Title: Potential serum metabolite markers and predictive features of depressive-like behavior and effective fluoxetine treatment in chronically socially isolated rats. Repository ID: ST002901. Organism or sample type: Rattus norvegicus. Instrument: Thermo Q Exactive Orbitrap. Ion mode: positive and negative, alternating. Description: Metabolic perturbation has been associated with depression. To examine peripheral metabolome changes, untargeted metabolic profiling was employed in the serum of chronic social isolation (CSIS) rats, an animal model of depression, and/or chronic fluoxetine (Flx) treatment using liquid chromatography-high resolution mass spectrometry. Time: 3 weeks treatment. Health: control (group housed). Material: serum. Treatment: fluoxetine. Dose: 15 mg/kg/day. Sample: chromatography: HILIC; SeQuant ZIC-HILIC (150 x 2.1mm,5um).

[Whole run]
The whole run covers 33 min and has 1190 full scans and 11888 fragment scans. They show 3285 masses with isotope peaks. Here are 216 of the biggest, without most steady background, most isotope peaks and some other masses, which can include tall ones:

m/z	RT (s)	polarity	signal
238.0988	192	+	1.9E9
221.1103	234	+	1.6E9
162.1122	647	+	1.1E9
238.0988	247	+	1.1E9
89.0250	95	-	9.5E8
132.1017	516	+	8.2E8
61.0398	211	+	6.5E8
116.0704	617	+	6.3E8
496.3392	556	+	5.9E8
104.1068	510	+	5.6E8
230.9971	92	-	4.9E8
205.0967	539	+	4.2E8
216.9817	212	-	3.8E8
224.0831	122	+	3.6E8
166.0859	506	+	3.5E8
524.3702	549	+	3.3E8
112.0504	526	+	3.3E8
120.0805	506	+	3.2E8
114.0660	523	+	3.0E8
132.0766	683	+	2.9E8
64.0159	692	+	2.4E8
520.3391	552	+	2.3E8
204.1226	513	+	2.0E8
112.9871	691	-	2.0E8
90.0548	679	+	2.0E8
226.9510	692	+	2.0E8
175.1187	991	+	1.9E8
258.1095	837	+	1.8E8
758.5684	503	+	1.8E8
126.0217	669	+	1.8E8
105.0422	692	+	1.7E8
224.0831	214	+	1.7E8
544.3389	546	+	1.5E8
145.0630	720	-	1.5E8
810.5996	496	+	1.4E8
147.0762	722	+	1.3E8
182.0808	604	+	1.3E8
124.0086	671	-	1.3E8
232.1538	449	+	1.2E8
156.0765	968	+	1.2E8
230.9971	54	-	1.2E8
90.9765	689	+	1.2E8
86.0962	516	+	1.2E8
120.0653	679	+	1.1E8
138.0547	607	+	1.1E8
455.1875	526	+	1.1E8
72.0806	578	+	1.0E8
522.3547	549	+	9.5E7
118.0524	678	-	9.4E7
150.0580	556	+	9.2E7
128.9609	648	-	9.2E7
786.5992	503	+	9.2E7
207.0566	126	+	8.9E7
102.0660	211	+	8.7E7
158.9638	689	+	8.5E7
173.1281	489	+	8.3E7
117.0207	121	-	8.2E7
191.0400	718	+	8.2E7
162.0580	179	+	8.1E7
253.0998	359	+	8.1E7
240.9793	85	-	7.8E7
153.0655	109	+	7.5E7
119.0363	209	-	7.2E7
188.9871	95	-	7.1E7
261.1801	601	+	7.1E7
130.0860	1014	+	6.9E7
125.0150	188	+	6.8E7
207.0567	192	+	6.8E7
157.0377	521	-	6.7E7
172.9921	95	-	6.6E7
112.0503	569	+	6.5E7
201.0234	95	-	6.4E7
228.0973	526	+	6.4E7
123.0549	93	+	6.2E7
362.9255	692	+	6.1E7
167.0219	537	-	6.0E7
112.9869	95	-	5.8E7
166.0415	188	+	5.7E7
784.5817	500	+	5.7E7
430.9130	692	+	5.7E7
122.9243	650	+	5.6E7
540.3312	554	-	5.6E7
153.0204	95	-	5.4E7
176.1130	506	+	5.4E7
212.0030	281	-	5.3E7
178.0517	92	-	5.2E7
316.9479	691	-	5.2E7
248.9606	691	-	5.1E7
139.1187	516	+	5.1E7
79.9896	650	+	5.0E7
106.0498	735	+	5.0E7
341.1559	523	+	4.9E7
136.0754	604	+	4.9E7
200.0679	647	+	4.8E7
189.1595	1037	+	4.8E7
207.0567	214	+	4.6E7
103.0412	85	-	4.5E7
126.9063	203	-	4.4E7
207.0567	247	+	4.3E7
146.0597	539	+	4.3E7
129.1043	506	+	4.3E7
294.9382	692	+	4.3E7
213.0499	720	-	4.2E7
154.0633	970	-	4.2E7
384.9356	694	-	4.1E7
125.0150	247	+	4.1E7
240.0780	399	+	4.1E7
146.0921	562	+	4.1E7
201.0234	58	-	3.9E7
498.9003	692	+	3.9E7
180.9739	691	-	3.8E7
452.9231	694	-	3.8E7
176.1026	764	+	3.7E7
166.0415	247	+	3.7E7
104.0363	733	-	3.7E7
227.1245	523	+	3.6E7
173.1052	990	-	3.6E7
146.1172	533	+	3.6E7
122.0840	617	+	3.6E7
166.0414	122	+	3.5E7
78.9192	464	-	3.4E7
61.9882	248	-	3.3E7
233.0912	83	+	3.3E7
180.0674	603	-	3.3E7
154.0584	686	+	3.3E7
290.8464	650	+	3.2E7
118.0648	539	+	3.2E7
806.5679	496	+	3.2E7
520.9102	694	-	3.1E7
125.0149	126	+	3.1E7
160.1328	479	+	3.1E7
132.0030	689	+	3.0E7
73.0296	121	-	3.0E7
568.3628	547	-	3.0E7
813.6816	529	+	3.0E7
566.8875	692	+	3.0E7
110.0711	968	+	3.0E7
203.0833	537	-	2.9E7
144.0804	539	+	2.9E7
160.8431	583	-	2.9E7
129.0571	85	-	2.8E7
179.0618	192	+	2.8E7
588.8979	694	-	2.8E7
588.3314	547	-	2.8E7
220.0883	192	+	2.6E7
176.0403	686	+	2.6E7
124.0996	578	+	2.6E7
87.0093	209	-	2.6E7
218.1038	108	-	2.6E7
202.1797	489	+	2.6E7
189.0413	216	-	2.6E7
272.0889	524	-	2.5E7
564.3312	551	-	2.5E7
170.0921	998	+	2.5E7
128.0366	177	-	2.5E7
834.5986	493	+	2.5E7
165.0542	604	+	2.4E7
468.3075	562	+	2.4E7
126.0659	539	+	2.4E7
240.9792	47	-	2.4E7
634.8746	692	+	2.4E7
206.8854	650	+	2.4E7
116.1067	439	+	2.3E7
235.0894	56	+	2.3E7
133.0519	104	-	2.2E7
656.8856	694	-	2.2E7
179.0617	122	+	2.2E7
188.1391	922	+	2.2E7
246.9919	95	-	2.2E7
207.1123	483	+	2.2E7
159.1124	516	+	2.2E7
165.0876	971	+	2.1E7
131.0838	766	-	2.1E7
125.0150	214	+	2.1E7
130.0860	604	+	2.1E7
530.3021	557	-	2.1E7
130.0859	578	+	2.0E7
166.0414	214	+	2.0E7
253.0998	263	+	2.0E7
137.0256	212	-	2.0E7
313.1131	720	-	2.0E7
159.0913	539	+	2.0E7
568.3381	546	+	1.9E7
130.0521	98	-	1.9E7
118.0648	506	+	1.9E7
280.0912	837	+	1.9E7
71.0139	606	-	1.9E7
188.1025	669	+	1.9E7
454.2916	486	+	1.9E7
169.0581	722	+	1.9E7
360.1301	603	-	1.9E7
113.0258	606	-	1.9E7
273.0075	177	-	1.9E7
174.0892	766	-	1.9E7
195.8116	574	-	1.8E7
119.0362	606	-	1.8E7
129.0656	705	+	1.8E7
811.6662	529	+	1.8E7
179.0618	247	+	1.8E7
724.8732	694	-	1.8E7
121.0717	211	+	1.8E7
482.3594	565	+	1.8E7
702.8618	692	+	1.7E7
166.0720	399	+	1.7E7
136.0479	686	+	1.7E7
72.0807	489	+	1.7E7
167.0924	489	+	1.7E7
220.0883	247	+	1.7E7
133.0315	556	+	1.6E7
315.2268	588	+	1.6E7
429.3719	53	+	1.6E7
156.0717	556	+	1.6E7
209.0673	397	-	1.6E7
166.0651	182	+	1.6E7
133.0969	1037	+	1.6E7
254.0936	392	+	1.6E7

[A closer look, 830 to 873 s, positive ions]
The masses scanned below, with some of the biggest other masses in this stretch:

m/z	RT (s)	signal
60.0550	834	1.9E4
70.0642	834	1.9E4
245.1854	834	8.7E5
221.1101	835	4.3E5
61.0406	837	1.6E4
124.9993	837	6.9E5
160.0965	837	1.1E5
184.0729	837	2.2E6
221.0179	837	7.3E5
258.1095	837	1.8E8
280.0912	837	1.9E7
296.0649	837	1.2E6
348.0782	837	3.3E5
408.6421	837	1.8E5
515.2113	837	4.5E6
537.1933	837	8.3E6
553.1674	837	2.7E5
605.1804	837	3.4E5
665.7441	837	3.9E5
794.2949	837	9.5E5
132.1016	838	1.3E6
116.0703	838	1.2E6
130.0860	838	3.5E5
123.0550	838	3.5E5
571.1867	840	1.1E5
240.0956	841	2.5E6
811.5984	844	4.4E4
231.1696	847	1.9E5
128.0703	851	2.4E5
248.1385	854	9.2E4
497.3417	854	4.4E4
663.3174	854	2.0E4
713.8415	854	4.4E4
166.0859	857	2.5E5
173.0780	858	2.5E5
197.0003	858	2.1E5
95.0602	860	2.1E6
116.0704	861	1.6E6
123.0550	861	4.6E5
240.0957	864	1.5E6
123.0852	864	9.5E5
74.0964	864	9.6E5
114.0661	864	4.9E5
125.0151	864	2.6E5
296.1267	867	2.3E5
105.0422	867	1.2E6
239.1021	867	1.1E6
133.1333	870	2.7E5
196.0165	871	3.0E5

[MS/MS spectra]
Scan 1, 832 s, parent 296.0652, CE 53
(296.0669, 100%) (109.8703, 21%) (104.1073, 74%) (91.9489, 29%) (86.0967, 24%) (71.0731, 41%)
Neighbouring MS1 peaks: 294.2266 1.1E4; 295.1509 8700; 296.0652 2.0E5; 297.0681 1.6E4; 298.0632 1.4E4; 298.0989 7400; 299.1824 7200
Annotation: [M+K]+ of C8H20NO6P, probably Glycero-3-phosphocholine, C[N+](C)(C)CCOP(=O)([O-])OCC(O)CO. Likely class: Glycerophospholipids. A better scan would help confirm this.
Candidates for C8H20NO6P [M+K]+, with the chance of each:
Glycero-3-phosphocholine, C[N+](C)(C)CCOP(=O)([O-])OCC(O)CO, p=89%
other, p=11%
Annotated peaks:
m/z 296.0669 C8H20KNO6P+ (precursor)
m/z 104.1073 C5H14NO+ choline
m/z 86.0967 C5H12N+

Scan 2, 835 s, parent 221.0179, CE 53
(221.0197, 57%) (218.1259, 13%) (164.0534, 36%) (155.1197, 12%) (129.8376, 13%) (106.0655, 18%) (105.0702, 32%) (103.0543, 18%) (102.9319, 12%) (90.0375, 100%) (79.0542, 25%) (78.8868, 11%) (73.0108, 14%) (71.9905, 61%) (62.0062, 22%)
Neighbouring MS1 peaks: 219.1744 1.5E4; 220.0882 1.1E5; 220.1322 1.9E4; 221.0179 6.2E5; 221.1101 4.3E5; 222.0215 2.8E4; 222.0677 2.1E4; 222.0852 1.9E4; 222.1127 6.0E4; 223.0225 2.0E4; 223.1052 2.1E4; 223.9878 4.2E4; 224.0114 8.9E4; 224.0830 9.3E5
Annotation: No formula scored well. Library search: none.

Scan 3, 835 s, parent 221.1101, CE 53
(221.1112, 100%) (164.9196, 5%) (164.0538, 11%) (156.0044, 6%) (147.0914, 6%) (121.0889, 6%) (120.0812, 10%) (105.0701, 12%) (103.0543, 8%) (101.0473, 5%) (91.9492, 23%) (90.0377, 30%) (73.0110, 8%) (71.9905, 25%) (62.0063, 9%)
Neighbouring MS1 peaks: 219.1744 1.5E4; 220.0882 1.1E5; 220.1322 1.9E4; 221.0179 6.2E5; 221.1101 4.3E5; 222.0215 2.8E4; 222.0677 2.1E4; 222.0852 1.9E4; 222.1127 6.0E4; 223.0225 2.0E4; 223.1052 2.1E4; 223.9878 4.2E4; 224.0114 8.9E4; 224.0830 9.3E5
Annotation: Tentatively Xylazine, Cc1cccc(C)c1NC1=NCCCS1 (C12H16N2S, [M+H]+). Likely class: Benzene and substituted derivatives. The spectrum may be mixed.
Candidates for C12H16N2S [M+H]+, with the chance of each:
Xylazine, Cc1cccc(C)c1NC1=NCCCS1, p=62%
other, p=38%
Annotated peaks:
m/z 221.1112 C12H17N2S+ (precursor)
m/z 164.0538 C9H10NS+ loss of C3H7N
m/z 147.0914 C9H11N2+ loss of C3H6S
m/z 121.0889 C8H11N+•
m/z 120.0812 C8H10N+
m/z 105.0701 C8H9+
m/z 103.0543 C8H7+
m/z 90.0377 C3H8NS+
m/z 73.0110 C3H5S+
m/z 71.9905 C2H2NS+
m/z 62.0063 CH4NS+

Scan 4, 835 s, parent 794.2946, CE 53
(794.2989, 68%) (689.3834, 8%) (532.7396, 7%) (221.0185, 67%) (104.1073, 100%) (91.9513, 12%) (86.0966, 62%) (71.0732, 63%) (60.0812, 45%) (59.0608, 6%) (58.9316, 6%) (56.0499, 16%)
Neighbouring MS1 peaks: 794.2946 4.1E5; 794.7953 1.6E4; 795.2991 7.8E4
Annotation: No formula scored well. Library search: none.

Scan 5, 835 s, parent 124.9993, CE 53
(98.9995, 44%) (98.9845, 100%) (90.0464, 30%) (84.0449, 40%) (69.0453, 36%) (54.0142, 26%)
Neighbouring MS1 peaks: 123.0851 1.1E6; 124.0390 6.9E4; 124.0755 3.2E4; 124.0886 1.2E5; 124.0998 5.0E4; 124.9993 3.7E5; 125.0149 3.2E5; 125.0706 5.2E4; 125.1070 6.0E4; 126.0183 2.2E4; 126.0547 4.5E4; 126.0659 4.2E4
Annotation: Best ion formula, uncertain: C2H6O4P+. A better scan would help confirm this. The spectrum may be mixed.

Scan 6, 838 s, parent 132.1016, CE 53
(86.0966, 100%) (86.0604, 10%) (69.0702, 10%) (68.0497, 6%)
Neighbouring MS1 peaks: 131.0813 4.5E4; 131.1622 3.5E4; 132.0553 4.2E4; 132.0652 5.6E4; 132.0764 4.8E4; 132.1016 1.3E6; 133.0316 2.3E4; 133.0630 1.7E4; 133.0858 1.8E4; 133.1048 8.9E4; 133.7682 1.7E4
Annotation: [M+H]+ of C6H13NO2; a weak lead is Leucine, CC(C)CC(N)C(=O)O or something close to it. Likely class: Carboxylic acids and derivatives.
Annotated peaks:
m/z 86.0966 C5H12N+ loss of CH2O2
m/z 86.0604 C4H8NO+ loss of C2H6O
m/z 69.0702 C5H9+ loss of CH5NO2
m/z 68.0497 C4H6N+

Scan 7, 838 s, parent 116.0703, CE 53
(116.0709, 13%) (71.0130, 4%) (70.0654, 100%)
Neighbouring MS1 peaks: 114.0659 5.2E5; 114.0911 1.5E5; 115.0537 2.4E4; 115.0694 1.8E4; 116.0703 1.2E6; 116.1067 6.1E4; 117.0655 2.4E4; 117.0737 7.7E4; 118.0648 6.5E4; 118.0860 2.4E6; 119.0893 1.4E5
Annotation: Ion C5H10NO2+, likely [M+H]+ of C5H9NO2; structure open.
Candidates for C5H9NO2 [M+H]+, with the chance of each:
Proline, O=C(O)C1CCCN1, p=34%
other, p=66%
Annotated peaks:
m/z 116.0709 C5H10NO2+ (precursor)
m/z 70.0654 C4H8N+ loss of CH2O2

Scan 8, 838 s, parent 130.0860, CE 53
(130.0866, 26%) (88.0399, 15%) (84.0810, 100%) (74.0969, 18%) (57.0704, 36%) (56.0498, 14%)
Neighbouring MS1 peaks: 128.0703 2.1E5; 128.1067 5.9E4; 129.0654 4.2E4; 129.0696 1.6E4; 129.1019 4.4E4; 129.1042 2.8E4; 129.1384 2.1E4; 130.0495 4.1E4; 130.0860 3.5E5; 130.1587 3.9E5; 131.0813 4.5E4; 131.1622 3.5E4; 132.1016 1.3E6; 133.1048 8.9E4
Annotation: Ion C6H12NO2+, likely [M+H]+ of C6H11NO2; structure open. Likely class: Carboxylic acids and derivatives. The spectrum may be mixed.
Candidates for C6H11NO2 [M+H]+, with the chance of each:
Pipecolic acid, O=C(O)C1CCCCN1, p=27%
other, p=73%
Annotated peaks:
m/z 130.0866 C6H12NO2+ (precursor)
m/z 88.0399 C3H6NO2+ loss of C3H6
m/z 84.0810 C5H10N+ loss of CH2O2
m/z 74.0969 C4H12N+ loss of C2O2
m/z 57.0704 C4H9+ loss of C2H3NO2
m/z 56.0498 C3H6N+ loss of C3H6O2

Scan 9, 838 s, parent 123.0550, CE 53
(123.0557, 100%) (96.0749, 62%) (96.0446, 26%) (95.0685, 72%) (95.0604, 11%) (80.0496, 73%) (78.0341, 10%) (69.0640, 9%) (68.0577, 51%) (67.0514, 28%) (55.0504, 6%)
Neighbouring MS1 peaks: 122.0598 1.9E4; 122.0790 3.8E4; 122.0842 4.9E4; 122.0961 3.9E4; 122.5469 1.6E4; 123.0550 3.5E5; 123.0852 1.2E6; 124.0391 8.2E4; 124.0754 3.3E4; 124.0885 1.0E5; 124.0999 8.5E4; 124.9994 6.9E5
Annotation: Nicotinamide, NC(=O)c1cccnc1; C6H6N2O, [M+H]+. No standard was run. The spectrum may be mixed.

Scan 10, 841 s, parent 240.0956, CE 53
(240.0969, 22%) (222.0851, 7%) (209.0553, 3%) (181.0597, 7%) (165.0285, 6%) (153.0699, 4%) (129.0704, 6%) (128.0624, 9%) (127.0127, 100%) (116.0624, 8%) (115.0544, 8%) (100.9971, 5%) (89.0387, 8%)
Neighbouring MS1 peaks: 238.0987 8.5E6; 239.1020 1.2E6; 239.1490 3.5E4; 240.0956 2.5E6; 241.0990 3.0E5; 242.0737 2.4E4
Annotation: Ion formula C13H17ClNO+; adduct and structure open. What was isolated is the M+2 isotope of that ion.

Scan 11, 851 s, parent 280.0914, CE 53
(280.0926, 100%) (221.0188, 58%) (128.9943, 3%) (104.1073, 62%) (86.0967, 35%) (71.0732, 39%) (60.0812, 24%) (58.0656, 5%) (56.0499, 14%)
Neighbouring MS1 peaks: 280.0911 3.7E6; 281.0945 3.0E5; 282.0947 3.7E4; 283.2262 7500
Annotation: This mass peaks at the same time as that of scan 1, and together they fit one molecule, C8H20NO6P, as [M+K]+ there and [M+Na]+ here. [M+Na]+ of Glycero-3-phosphocholine (C8H20NO6P); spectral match. C[N+](C)(C)CCOP(=O)([O-])OCC(O)CO. (Lipids and lipid-like molecules / Glycerophospholipids).
Annotated peaks:
m/z 280.0926 C8H20NNaO6P+ (precursor)
m/z 221.0188 C5H11NaO6P+ (piece *CCOP(=O)([O-])OCC(O)CO)
m/z 104.1073 C5H14NO+ choline
m/z 86.0967 C5H12N+
m/z 60.0812 C3H10N+ protonated trimethylamine
m/z 58.0656 C3H8N+ dimethyliminium

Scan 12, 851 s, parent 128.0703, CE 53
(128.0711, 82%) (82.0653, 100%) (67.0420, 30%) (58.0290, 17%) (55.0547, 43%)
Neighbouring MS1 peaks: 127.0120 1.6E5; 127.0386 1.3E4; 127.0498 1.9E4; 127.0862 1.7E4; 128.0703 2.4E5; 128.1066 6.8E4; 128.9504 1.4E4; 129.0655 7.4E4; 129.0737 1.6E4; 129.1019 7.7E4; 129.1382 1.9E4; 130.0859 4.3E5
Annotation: Ion C6H10NO2+, likely [M+H]+ of C6H9NO2; structure open.
Candidates for C6H9NO2 [M+H]+, with the chance of each:
4-methyl-2-pyrroline-5-carboxylic acid, CC1C=CNC1C(=O)O, p=6%
2,3,4,5-tetrahydropyridine-2-carboxylic acid, O=C(O)C1CCCC=N1, p=4%
other, p=90%
Annotated peaks:
m/z 128.0711 C6H10NO2+ (precursor)
m/z 82.0653 C5H8N+ loss of CH2O2
m/z 58.0290 C2H4NO+ loss of C4H6O
m/z 55.0547 C4H7+ loss of C2H3NO2

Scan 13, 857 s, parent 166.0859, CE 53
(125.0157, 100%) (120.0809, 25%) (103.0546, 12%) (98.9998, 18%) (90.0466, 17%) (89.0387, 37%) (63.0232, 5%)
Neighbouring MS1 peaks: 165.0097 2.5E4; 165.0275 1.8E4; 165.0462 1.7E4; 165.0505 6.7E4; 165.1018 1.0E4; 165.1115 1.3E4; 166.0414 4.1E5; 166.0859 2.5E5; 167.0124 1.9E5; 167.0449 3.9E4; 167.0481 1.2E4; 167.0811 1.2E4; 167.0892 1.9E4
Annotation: Ion formula C9H12NO2+; adduct and structure open. Some main peaks are unassigned, so the spectrum may be mixed. The spectrum may be mixed.

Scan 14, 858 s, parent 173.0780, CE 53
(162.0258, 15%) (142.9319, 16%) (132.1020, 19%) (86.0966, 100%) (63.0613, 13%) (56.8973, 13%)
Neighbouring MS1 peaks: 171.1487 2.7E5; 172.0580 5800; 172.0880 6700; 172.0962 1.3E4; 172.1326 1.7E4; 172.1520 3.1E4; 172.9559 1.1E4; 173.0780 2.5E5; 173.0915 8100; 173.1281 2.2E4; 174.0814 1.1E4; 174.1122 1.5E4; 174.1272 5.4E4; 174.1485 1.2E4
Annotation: No formula scored well. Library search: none.

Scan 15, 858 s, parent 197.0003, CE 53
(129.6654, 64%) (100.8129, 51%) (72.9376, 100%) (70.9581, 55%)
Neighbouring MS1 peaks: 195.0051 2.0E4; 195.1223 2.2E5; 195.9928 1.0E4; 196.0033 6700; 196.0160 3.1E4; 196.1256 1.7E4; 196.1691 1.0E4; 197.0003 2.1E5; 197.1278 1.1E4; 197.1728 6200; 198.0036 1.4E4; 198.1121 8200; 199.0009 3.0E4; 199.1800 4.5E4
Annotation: Reads as inorganic or metal-containing ion. A better scan would help confirm this.

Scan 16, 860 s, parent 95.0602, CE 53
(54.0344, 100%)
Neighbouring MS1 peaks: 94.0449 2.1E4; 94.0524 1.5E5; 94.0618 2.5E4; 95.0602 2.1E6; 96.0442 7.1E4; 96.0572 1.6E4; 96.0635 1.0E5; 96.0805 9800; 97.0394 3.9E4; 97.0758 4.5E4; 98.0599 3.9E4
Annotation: Ion formula C5H7N2+; adduct and structure open. A better scan would help confirm this.
Annotated peaks:
m/z 54.0344 C3H4N+ loss of C2H3N

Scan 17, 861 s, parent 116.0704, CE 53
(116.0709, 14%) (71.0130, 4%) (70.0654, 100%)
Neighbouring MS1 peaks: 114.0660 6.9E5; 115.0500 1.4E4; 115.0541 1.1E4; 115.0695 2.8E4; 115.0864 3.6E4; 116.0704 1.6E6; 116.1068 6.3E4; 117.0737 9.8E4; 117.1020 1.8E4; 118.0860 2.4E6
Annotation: Ion C5H10NO2+, likely [M+H]+ of C5H9NO2; structure open. Likely class: Carboxylic acids and derivatives.
Candidates for C5H9NO2 [M+H]+, with the chance of each:
Proline, O=C(O)C1CCCN1, p=34%
other, p=66%
Annotated peaks:
m/z 116.0709 C5H10NO2+ (precursor)
m/z 70.0654 C4H8N+ loss of CH2O2

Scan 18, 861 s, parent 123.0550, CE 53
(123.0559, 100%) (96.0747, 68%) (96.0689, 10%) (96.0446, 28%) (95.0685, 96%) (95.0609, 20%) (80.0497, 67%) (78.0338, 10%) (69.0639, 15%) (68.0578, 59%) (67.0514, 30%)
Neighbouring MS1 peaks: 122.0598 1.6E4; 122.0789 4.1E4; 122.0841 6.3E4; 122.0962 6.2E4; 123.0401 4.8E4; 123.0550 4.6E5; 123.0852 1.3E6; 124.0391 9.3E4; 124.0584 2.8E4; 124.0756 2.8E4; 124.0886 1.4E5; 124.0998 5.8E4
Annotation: Ion formula C6H7N2O+; adduct and structure open. The spectrum may be mixed.

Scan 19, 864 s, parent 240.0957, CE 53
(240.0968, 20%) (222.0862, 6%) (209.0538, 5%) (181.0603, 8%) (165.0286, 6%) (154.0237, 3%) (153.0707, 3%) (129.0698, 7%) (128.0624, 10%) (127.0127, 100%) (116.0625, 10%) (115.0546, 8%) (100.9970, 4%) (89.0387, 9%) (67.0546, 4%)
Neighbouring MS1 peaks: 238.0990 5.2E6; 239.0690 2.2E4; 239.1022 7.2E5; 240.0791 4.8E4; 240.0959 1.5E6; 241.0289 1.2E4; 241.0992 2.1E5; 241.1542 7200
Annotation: Ion formula C13H17ClNO+; adduct and structure open. What was isolated is the M+2 isotope of that ion.

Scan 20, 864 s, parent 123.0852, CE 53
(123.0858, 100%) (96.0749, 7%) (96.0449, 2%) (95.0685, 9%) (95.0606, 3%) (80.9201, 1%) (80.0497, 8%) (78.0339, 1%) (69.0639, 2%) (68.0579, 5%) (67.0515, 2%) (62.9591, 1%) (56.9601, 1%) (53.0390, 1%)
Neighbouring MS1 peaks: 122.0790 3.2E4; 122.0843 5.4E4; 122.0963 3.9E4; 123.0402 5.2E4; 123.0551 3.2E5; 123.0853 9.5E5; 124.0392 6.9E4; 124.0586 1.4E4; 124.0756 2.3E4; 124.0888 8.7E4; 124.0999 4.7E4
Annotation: Losses from the precursor: HCN to 96.0749. No formula scored well. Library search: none.

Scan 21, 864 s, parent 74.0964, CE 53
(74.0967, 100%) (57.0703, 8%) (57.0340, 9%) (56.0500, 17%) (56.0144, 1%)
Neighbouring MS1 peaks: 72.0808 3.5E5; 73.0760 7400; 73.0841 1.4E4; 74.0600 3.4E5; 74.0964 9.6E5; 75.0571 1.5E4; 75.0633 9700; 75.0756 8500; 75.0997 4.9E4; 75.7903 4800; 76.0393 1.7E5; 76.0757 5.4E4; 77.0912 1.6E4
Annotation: Best ion formula, uncertain: C4H12N+.

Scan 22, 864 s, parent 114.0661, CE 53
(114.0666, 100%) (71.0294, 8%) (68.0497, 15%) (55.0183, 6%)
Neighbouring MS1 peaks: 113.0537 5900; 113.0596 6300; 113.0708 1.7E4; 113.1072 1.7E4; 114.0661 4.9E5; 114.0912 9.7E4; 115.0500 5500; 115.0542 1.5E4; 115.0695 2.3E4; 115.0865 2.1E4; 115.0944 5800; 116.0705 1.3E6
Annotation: Ion formula C4H8N3O+; adduct and structure open.

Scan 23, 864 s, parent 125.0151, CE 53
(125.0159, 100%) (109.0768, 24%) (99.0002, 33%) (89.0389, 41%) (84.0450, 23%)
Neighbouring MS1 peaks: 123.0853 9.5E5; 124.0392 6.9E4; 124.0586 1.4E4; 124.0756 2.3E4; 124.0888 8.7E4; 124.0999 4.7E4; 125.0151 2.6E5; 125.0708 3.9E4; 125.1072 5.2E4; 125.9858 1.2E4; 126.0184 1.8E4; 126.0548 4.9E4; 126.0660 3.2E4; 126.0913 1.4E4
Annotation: Best ion formula, uncertain: C7H6Cl+. A better scan would help confirm this.
Annotated peaks:
m/z 125.0159 C7H6Cl+ (precursor)
m/z 99.0002 C5H4Cl+ loss of C2H2
m/z 89.0389 C7H5+ loss of HCl

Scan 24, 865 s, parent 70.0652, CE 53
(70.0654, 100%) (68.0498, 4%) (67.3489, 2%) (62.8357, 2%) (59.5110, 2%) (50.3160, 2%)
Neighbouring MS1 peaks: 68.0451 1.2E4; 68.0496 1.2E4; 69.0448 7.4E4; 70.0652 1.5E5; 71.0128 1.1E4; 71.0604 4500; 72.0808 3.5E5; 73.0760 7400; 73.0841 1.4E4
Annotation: Ion formula C4H8N+; adduct and structure open. May be an in-source fragment.

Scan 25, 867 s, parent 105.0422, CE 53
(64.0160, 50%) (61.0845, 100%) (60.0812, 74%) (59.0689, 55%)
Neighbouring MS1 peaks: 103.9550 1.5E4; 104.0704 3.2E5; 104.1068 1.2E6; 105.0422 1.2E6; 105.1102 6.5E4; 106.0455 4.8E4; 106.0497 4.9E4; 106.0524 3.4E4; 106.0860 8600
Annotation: Best ion formula, uncertain: C4H6N2Na+. This ion alone may not settle the call.

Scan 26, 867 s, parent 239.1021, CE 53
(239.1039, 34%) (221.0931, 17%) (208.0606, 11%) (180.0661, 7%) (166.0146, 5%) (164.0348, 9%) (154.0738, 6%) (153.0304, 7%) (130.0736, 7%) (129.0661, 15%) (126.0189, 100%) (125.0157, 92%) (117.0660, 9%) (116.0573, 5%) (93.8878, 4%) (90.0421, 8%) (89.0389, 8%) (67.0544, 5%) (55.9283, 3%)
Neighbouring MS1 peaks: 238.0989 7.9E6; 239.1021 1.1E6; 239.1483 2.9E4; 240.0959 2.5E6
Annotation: Ion formula C13H17ClNO+; adduct and structure open. What was isolated is the M+1 isotope of that ion.

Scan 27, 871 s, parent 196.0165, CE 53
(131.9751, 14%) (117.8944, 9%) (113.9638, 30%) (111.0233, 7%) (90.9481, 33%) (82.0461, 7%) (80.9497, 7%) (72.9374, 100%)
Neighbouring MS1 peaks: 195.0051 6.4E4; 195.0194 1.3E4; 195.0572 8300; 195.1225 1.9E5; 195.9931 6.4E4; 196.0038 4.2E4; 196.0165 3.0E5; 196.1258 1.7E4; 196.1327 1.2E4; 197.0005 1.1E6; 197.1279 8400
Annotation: Reads as inorganic or metal-containing ion.

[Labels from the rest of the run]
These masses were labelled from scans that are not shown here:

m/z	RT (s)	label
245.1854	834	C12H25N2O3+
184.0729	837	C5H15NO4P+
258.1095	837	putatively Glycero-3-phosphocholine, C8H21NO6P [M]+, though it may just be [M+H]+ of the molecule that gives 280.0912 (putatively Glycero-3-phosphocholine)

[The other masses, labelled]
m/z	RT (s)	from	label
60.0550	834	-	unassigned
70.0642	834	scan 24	probably C4H8N+
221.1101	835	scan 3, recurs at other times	tentatively Xylazine, C12H16N2S [M+H]+ (the spectrum may be mixed) (perhaps background, or a peak's tail)
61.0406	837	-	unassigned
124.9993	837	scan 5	tentatively C2H6O4P+ (the spectrum may be mixed)
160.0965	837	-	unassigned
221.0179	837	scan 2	unassigned
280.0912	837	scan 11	putatively Glycero-3-phosphocholine, C8H20NO6P [M+Na]+
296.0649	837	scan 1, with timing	probably [M+K]+ of the molecule that gives 280.0912 (putatively Glycero-3-phosphocholine)
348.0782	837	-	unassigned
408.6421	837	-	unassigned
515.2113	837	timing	probably [2M+H]+ of the molecule that gives 280.0912 (putatively Glycero-3-phosphocholine)
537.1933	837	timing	probably [2M+Na]+ of the molecule that gives 280.0912 (putatively Glycero-3-phosphocholine)
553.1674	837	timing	probably [2M+K]+ of the molecule that gives 280.0912 (putatively Glycero-3-phosphocholine)
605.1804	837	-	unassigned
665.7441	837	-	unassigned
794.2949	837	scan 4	unassigned
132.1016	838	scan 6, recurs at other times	tentatively Leucine or an isomer, C6H13NO2 [M+H]+ (perhaps background, or a peak's tail)
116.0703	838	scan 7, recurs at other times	probably C5H9NO2 [M+H]+ (perhaps background, or a peak's tail)
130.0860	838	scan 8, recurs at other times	probably C6H11NO2 [M+H]+ (the spectrum may be mixed) (perhaps background, or a peak's tail)
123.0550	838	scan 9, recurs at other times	likely Nicotinamide, C6H6N2O [M+H]+ (the spectrum may be mixed) (perhaps background, or a peak's tail)
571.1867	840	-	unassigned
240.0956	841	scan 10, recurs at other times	perhaps an isotope peak of C13H17ClNO+ (perhaps background, or a peak's tail)
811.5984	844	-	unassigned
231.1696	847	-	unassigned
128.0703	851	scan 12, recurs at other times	probably C6H9NO2 [M+H]+ (perhaps background, or a peak's tail)
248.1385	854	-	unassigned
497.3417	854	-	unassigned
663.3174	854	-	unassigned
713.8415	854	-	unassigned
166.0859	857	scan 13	probably C9H12NO2+ (the spectrum may be mixed)
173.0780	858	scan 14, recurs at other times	unassigned (perhaps background, or a peak's tail)
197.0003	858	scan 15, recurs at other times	probably an inorganic or metal-containing ion (perhaps background, or a peak's tail)
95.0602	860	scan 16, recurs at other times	probably C5H7N2+ (perhaps background, or a peak's tail)
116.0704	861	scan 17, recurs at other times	probably C5H9NO2 [M+H]+ (perhaps background, or a peak's tail)
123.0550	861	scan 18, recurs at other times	probably C6H7N2O+ (the spectrum may be mixed) (perhaps background, or a peak's tail)
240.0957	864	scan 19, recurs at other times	perhaps an isotope peak of C13H17ClNO+ (perhaps background, or a peak's tail)
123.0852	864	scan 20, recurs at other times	unassigned (perhaps background, or a peak's tail)
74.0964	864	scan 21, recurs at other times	tentatively C4H12N+ (perhaps background, or a peak's tail)
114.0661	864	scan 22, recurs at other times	probably C4H8N3O+ (perhaps background, or a peak's tail)
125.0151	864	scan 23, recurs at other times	tentatively C7H6Cl+ (perhaps background, or a peak's tail)
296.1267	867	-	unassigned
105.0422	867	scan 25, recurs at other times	tentatively C4H6N2Na+ (perhaps background, or a peak's tail)
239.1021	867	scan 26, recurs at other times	perhaps an isotope peak of C13H17ClNO+ (perhaps background, or a peak's tail)
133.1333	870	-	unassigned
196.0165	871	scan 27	probably an inorganic or metal-containing ion

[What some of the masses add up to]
- At 837 s, 5 masses probably come from one molecule, putatively Glycero-3-phosphocholine (C8H20NO6P): 280.0912 [M+Na]+, 296.0649 [M+K]+, 515.2113 [2M+H]+, 537.1933 [2M+Na]+ and 553.1674 [2M+K]+.